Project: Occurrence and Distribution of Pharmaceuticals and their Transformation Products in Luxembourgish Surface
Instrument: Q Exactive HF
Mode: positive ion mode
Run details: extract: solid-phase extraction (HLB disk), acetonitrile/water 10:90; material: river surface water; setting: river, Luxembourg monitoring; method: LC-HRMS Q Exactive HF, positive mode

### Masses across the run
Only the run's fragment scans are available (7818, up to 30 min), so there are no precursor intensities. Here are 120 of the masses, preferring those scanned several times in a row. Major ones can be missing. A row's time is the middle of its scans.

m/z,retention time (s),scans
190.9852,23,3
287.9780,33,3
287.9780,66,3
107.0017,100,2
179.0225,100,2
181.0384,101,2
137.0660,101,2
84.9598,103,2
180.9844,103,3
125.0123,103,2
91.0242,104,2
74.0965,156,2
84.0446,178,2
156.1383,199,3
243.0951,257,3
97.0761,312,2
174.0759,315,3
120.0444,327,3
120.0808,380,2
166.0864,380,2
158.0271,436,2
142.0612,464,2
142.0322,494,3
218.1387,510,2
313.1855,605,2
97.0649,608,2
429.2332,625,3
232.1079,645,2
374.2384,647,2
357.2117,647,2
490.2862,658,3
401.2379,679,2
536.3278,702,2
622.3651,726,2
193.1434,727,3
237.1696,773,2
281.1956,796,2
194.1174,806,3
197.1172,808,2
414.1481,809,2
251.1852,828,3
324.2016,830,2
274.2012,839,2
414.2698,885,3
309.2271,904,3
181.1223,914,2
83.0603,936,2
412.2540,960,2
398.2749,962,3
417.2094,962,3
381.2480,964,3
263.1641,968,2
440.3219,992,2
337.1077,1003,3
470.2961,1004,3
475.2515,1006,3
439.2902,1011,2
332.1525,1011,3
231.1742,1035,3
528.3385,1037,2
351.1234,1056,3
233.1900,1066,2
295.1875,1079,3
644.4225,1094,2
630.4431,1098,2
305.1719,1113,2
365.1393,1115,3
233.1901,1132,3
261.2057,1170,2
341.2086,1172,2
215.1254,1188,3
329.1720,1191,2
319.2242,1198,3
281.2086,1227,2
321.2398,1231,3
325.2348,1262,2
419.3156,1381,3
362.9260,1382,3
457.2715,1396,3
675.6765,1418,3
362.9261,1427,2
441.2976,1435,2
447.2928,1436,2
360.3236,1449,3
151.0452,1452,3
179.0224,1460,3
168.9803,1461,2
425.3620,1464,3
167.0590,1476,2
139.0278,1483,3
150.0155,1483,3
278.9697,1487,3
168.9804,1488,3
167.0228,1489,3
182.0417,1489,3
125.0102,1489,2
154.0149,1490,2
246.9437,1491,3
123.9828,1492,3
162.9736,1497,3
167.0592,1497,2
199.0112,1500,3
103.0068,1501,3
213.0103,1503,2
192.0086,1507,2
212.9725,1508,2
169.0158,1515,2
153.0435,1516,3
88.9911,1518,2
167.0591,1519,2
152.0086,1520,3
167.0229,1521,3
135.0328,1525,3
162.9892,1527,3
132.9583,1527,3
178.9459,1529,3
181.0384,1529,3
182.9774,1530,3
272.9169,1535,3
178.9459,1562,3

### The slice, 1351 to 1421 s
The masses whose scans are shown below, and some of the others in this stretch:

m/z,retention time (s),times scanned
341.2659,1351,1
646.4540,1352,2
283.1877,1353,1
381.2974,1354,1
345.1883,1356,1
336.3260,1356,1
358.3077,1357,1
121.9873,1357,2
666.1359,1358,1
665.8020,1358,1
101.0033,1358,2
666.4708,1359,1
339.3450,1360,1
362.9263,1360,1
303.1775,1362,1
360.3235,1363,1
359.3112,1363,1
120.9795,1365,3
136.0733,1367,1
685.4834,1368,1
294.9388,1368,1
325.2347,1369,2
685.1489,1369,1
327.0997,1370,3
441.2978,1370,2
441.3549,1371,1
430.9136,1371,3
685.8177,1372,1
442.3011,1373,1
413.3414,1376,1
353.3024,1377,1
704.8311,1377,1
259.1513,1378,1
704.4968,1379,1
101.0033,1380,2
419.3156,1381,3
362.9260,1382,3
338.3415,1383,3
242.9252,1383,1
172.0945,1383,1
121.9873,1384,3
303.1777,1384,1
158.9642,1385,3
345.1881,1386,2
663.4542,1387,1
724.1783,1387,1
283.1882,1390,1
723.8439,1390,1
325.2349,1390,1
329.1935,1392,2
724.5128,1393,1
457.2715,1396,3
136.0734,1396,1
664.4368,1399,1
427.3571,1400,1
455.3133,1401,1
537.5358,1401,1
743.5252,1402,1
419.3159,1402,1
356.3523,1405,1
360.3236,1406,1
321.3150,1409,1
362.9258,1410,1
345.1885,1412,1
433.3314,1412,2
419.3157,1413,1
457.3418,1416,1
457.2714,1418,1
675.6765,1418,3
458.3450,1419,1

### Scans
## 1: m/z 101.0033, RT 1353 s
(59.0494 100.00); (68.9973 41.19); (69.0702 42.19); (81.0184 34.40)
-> Tentative composition C2H6NaOS+. This ion alone may not settle the call.

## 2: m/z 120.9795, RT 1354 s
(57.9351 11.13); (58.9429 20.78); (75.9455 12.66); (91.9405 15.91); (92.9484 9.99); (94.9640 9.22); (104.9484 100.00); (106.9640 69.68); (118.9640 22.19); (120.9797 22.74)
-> Likely inorganic or metal-containing ion.

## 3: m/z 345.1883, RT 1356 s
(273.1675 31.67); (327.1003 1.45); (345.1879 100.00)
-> Likely formula C15H30O7 ([M+Na]+, ion C15H30NaO7+). A better scan would help confirm this.
Peak assignments: 273.1675 C12H26NaO5+ loss of C3H4O2 | 345.1879 precursor
Chance of each structure for C15H30O7 [M+Na]+: CCCCOCCOCCOCCOCCOCCC(=O)O 9% | CC(O)COC(C)COC(C)COC(C)COCCC(=O)O 9% | CC(O)COC(C)COC(C)COC(C)COC(C)C(=O)O (in silico) 6% | not listed 76%

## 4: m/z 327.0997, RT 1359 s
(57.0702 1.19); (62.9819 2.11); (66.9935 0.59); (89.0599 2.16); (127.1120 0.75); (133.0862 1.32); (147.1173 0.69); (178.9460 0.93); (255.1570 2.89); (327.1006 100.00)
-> Fragments with one fitting formula: 147.1173 C11H15+, 133.0862 C6H13O3+, 127.1120 C8H15O+, 89.0599 C4H9O2+, 57.0702 C4H9+. Commonly read as 133.0862 (polyethylene glycol unit), 89.0599 (polyethylene glycol unit), though other structures fit. No confident formula. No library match.

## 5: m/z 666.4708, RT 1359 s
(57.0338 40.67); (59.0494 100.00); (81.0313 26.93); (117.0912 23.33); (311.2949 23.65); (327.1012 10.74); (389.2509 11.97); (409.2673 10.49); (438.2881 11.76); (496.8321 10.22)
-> Fragments with one fitting formula: 117.0912 C6H13O2+, 59.0494 C3H7O+, 57.0338 C3H5O+. No confident formula. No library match.

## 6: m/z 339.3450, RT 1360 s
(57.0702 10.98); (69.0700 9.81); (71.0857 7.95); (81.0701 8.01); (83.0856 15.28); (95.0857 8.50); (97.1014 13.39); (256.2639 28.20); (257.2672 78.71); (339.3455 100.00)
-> Ion formula C22H44NO+; adduct and structure open. The selected precursor is its M+1 isotope peak.

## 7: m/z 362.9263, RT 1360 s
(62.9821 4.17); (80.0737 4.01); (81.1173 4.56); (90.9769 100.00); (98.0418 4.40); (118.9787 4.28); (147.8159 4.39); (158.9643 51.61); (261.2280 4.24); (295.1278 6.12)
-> Likely salt cluster ion.

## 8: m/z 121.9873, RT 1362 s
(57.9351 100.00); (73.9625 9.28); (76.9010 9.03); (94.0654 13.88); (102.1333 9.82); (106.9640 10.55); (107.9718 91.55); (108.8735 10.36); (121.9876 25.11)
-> Likely inorganic or metal-containing ion.

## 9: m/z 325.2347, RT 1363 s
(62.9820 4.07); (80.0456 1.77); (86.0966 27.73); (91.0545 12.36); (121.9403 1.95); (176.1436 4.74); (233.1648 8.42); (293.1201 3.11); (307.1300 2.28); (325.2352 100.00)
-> Fragments with one fitting formula: 91.0545 C7H7+, 86.0966 C5H12N+. Commonly read as 91.0545 (benzyl or tropylium), 86.0966 (leucine or isoleucine immonium), though other structures fit. No confident formula. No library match.

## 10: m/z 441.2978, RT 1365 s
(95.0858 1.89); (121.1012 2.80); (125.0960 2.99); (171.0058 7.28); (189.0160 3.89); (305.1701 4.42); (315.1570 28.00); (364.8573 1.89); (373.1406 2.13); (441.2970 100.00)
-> Tentatively Diisononyl phthalate, CC(C)CCCCCCOC(=O)c1ccccc1C(=O)OCCCCCCC(C)C or a related isomer (C26H42O4, [M+Na]+). Class: Benzene and substituted derivatives.
Peak assignments: 95.0858 C7H11+ | 121.1012 C9H13+ | 125.0960 C8H13O+ | 189.0160 C8H6NaO4+ | 315.1570 C17H24NaO4+ | 441.2970 precursor

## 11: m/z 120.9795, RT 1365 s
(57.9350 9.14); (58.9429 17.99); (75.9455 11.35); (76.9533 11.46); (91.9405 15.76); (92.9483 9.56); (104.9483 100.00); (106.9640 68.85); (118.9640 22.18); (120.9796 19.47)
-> Likely inorganic or metal-containing ion.

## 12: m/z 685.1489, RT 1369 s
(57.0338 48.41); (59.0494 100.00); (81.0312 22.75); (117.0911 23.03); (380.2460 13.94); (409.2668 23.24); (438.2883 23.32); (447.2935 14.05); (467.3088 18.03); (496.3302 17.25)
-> Fragments with one fitting formula: 117.0911 C6H13O2+, 59.0494 C3H7O+, 57.0338 C3H5O+. No confident formula. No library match.

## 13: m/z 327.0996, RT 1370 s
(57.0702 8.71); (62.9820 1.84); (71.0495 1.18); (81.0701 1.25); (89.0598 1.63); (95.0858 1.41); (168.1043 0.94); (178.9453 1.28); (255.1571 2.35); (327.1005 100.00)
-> Fragments with one fitting formula: 95.0858 C7H11+, 89.0598 C4H9O2+, 81.0701 C6H9+, 71.0495 C4H7O+, 57.0702 C4H9+. Commonly read as 89.0598 (polyethylene glycol unit), though other structures fit. No confident formula. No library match.

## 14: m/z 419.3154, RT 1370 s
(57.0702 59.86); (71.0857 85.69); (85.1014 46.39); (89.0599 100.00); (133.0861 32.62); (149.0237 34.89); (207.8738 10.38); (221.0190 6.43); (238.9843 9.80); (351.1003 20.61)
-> Likely formula C26H42O4 ([M+H]+, ion C26H43O4+). Class: Benzene and substituted derivatives.
Peak assignments: 57.0702 C4H9+ | 71.0857 C5H11+ | 85.1014 C6H13+ | 149.0237 C8H5O3+

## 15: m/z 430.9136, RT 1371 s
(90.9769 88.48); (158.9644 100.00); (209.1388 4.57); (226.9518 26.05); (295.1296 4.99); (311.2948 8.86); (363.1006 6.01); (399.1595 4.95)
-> Likely salt cluster ion.

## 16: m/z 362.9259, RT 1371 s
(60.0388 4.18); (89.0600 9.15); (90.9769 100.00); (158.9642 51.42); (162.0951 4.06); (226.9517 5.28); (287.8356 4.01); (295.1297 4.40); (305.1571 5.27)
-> Likely salt cluster ion.

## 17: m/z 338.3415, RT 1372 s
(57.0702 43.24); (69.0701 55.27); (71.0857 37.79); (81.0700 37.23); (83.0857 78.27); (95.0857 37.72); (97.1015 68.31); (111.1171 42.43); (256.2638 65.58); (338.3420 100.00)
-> Likely formula C22H43NO ([M+H]+, ion C22H44NO+).
Peak assignments: 57.0702 C4H9+ | 69.0701 C5H9+ | 71.0857 C5H11+ | 81.0700 C6H9+ | 83.0857 C6H11+ | 95.0857 C7H11+ | 97.1015 C7H13+ | 111.1171 C8H15+ | 256.2638 C16H34NO+ loss of C6H10 | 338.3420 precursor

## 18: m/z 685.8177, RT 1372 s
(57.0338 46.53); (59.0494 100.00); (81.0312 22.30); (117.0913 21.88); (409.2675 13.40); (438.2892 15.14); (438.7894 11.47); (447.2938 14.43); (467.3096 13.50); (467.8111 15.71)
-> Fragments with one fitting formula: 117.0913 C6H13O2+, 59.0494 C3H7O+, 57.0338 C3H5O+. No confident formula. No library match.

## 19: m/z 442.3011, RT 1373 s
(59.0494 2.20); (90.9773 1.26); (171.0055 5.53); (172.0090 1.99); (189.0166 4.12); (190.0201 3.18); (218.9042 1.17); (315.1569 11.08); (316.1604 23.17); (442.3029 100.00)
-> Ion formula C26H42NaO4+; adduct and structure open. The selected precursor is its M+1 isotope peak.

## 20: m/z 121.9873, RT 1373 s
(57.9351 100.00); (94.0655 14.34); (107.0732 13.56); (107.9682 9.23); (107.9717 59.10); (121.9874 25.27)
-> Likely inorganic or metal-containing ion.

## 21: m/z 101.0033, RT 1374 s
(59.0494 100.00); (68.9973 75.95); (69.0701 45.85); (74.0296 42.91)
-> Tentative composition C2H6NaOS+. This ion alone may not settle the call.

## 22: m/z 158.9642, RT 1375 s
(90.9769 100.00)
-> Likely salt cluster ion.

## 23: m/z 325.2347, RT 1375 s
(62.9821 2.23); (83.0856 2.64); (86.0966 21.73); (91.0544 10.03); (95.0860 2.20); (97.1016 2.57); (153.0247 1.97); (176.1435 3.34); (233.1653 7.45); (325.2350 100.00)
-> Fragments with one fitting formula: 97.1016 C7H13+, 95.0860 C7H11+, 91.0544 C7H7+, 86.0966 C5H12N+, 83.0856 C6H11+. Commonly read as 91.0544 (benzyl or tropylium), 86.0966 (leucine or isoleucine immonium), though other structures fit. No confident formula. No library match.

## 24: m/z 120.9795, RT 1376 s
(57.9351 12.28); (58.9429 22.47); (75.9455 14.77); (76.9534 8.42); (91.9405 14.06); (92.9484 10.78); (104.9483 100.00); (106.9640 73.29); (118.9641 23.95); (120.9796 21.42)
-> Likely inorganic or metal-containing ion.

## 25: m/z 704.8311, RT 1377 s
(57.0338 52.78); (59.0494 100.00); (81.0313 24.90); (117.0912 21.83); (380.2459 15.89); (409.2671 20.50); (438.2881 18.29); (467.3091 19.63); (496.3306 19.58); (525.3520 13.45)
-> Fragments with one fitting formula: 117.0912 C6H13O2+, 59.0494 C3H7O+, 57.0338 C3H5O+. No confident formula. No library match.

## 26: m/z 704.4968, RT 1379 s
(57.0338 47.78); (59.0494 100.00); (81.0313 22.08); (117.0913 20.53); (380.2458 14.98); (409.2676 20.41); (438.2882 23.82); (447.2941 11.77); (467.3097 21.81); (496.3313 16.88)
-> Fragments with one fitting formula: 117.0913 C6H13O2+, 59.0494 C3H7O+, 57.0338 C3H5O+. No confident formula. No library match.

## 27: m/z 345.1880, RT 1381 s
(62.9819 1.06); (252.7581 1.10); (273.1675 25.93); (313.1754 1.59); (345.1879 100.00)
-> Tentatively CCCCOCCOCCOCCOCCOCCC(=O)O or a related isomer (C15H30O7, [M+Na]+).
Peak assignments: 273.1675 C12H26NaO5+ loss of C3H4O2 | 345.1879 precursor
Chance of each structure for C15H30O7 [M+Na]+: CCCCOCCOCCOCCOCCOCCC(=O)O 30% | CC(O)COC(C)COC(C)COC(C)COCCC(=O)O 4% | not listed 66%

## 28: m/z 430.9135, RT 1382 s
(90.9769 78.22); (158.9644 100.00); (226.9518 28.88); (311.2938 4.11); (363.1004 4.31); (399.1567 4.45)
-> Likely salt cluster ion.

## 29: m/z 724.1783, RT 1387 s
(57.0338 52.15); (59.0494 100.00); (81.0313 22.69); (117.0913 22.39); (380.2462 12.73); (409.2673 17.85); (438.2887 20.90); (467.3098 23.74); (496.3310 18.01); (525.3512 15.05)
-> Fragments with one fitting formula: 117.0913 C6H13O2+, 59.0494 C3H7O+, 57.0338 C3H5O+. No confident formula. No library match.

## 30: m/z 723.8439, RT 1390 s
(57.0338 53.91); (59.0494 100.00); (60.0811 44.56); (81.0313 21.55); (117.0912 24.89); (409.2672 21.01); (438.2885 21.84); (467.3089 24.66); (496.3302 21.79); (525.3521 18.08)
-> Fragments with one fitting formula: 117.0912 C6H13O2+, 60.0811 C3H10N+, 59.0494 C3H7O+, 57.0338 C3H5O+. No confident formula. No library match.

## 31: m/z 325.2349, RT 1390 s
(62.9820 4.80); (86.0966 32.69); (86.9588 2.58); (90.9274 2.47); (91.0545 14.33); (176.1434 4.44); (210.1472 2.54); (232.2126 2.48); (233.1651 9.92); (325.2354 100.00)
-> Fragments with one fitting formula: 91.0545 C7H7+, 86.0966 C5H12N+. Commonly read as 91.0545 (benzyl or tropylium), 86.0966 (leucine or isoleucine immonium), though other structures fit. No confident formula. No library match.

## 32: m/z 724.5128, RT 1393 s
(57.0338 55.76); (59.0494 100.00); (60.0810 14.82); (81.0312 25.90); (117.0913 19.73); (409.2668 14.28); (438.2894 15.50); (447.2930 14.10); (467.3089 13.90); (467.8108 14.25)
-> Fragments with one fitting formula: 117.0913 C6H13O2+, 60.0810 C3H10N+, 59.0494 C3H7O+, 57.0338 C3H5O+. No confident formula. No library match.

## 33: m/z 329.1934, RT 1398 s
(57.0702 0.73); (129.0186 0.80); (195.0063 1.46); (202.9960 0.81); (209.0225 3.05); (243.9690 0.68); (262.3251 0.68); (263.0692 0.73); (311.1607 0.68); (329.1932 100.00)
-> Fragments with one fitting formula: 129.0186 C5H5O4+, 57.0702 C4H9+. No confident formula. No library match.

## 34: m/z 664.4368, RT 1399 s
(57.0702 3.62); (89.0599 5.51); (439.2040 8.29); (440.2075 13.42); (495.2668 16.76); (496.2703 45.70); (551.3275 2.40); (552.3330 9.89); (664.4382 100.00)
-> Fragments with one fitting formula: 89.0599 C4H9O2+, 57.0702 C4H9+. No confident formula. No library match.

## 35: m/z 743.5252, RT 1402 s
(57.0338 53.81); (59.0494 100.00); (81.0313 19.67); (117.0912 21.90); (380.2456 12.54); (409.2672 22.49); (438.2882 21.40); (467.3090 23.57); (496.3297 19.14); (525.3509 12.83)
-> Fragments with one fitting formula: 117.0912 C6H13O2+, 59.0494 C3H7O+, 57.0338 C3H5O+. No confident formula. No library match.

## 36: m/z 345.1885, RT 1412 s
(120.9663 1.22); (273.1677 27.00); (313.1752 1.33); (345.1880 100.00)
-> Tentatively CCCCOCCOCCOCCOCCOCCC(=O)O or a related isomer (C15H30O7, [M+Na]+).
Peak assignments: 273.1677 C12H26NaO5+ loss of C3H4O2 | 345.1880 precursor
Chance of each structure for C15H30O7 [M+Na]+: CCCCOCCOCCOCCOCCOCCC(=O)O 30% | CC(O)COC(C)COC(C)COC(C)COCCC(=O)O 4% | not listed 66%

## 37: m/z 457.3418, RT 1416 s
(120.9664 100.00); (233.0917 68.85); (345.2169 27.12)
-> Likely Tris(2-ethylhexyl)phosphate, CCCCC(CC)COP(=O)(OCC(CC)CCCC)OCC(CC)CCCC (C24H51O4P, [M+Na]+).

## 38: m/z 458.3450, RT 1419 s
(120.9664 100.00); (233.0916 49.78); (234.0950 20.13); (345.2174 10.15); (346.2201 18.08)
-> Tentative composition C24H51NaO4P+. The selected precursor is its M+1 isotope peak.

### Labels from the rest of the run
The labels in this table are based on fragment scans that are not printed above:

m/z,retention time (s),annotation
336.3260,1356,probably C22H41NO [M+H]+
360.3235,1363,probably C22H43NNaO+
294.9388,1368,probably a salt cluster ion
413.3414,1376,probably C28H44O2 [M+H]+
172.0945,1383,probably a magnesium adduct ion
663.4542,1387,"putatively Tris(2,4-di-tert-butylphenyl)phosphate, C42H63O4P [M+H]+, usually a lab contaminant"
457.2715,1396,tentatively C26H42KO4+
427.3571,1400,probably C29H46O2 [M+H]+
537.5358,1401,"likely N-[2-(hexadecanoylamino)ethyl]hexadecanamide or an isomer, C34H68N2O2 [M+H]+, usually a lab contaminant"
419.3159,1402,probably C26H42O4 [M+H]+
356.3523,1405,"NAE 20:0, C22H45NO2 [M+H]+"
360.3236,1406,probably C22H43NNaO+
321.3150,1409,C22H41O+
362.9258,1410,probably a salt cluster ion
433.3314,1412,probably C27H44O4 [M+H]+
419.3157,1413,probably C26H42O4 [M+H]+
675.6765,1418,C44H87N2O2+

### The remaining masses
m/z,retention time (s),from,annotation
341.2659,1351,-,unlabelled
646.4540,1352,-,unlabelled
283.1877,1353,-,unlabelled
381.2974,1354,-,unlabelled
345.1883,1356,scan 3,probably C15H30O7 [M+Na]+
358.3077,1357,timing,probably [M+Na]+ of the molecule that gives 336.3260 (C22H41NO)
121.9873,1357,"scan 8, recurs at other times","probably an inorganic or metal-containing ion (perhaps background, or a peak's tail)"
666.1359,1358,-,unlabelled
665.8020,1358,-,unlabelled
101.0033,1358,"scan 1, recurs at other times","tentatively C2H6NaOS+ (perhaps background, or a peak's tail)"
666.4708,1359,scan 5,unlabelled
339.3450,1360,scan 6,perhaps an isotope peak of C22H44NO+
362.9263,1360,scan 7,probably a salt cluster ion
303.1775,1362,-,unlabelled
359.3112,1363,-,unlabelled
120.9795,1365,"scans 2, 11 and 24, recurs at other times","probably an inorganic or metal-containing ion (perhaps background, or a peak's tail)"
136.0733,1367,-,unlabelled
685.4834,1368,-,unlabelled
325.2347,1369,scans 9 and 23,unlabelled
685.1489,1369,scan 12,unlabelled
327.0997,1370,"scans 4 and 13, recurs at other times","unlabelled (perhaps background, or a peak's tail)"
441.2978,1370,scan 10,"tentatively Diisononyl phthalate or an isomer, C26H42O4 [M+Na]+, usually a lab contaminant"
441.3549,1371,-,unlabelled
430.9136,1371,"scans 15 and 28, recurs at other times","probably a salt cluster ion (perhaps background, or a peak's tail)"
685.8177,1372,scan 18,unlabelled
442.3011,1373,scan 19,perhaps an isotope peak of C26H42NaO4+
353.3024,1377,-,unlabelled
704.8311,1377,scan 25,unlabelled
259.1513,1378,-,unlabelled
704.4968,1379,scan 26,unlabelled
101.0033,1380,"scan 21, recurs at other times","tentatively C2H6NaOS+ (perhaps background, or a peak's tail)"
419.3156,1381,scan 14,probably C26H42O4 [M+H]+
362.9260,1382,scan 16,probably a salt cluster ion
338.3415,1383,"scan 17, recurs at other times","probably C22H43NO [M+H]+ (perhaps background, or a peak's tail)"
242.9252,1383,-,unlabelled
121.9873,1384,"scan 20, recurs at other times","probably an inorganic or metal-containing ion (perhaps background, or a peak's tail)"
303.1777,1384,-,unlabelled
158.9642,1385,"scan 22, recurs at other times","probably a salt cluster ion (perhaps background, or a peak's tail)"
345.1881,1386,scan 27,"tentatively CCCCOCCOCCOCCOCCOCCC(=O)O or an isomer, C15H30O7 [M+Na]+, usually a lab contaminant"
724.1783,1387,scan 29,unlabelled
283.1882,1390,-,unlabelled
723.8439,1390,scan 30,unlabelled
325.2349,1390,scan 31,unlabelled
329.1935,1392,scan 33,unlabelled
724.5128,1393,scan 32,unlabelled
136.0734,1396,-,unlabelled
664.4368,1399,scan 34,unlabelled
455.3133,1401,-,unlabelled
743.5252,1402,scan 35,unlabelled
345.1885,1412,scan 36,"tentatively CCCCOCCOCCOCCOCCOCCC(=O)O or an isomer, C15H30O7 [M+Na]+, usually a lab contaminant"
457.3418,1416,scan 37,"likely Tris(2-ethylhexyl)phosphate, C24H51O4P [M+Na]+, usually a lab contaminant"
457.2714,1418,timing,probably [M+K]+ of the molecule that gives 419.3157 (C26H42O4)
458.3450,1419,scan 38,perhaps an isotope peak of C24H51NaO4P+

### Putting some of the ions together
- At 1356 s, 2 masses probably come from one molecule, C22H41NO: 336.3260 [M+H]+ and 358.3077 [M+Na]+.
- At 1413 s, 2 masses probably come from one molecule, C26H42O4: 419.3157 [M+H]+ and 457.2714 [M+K]+.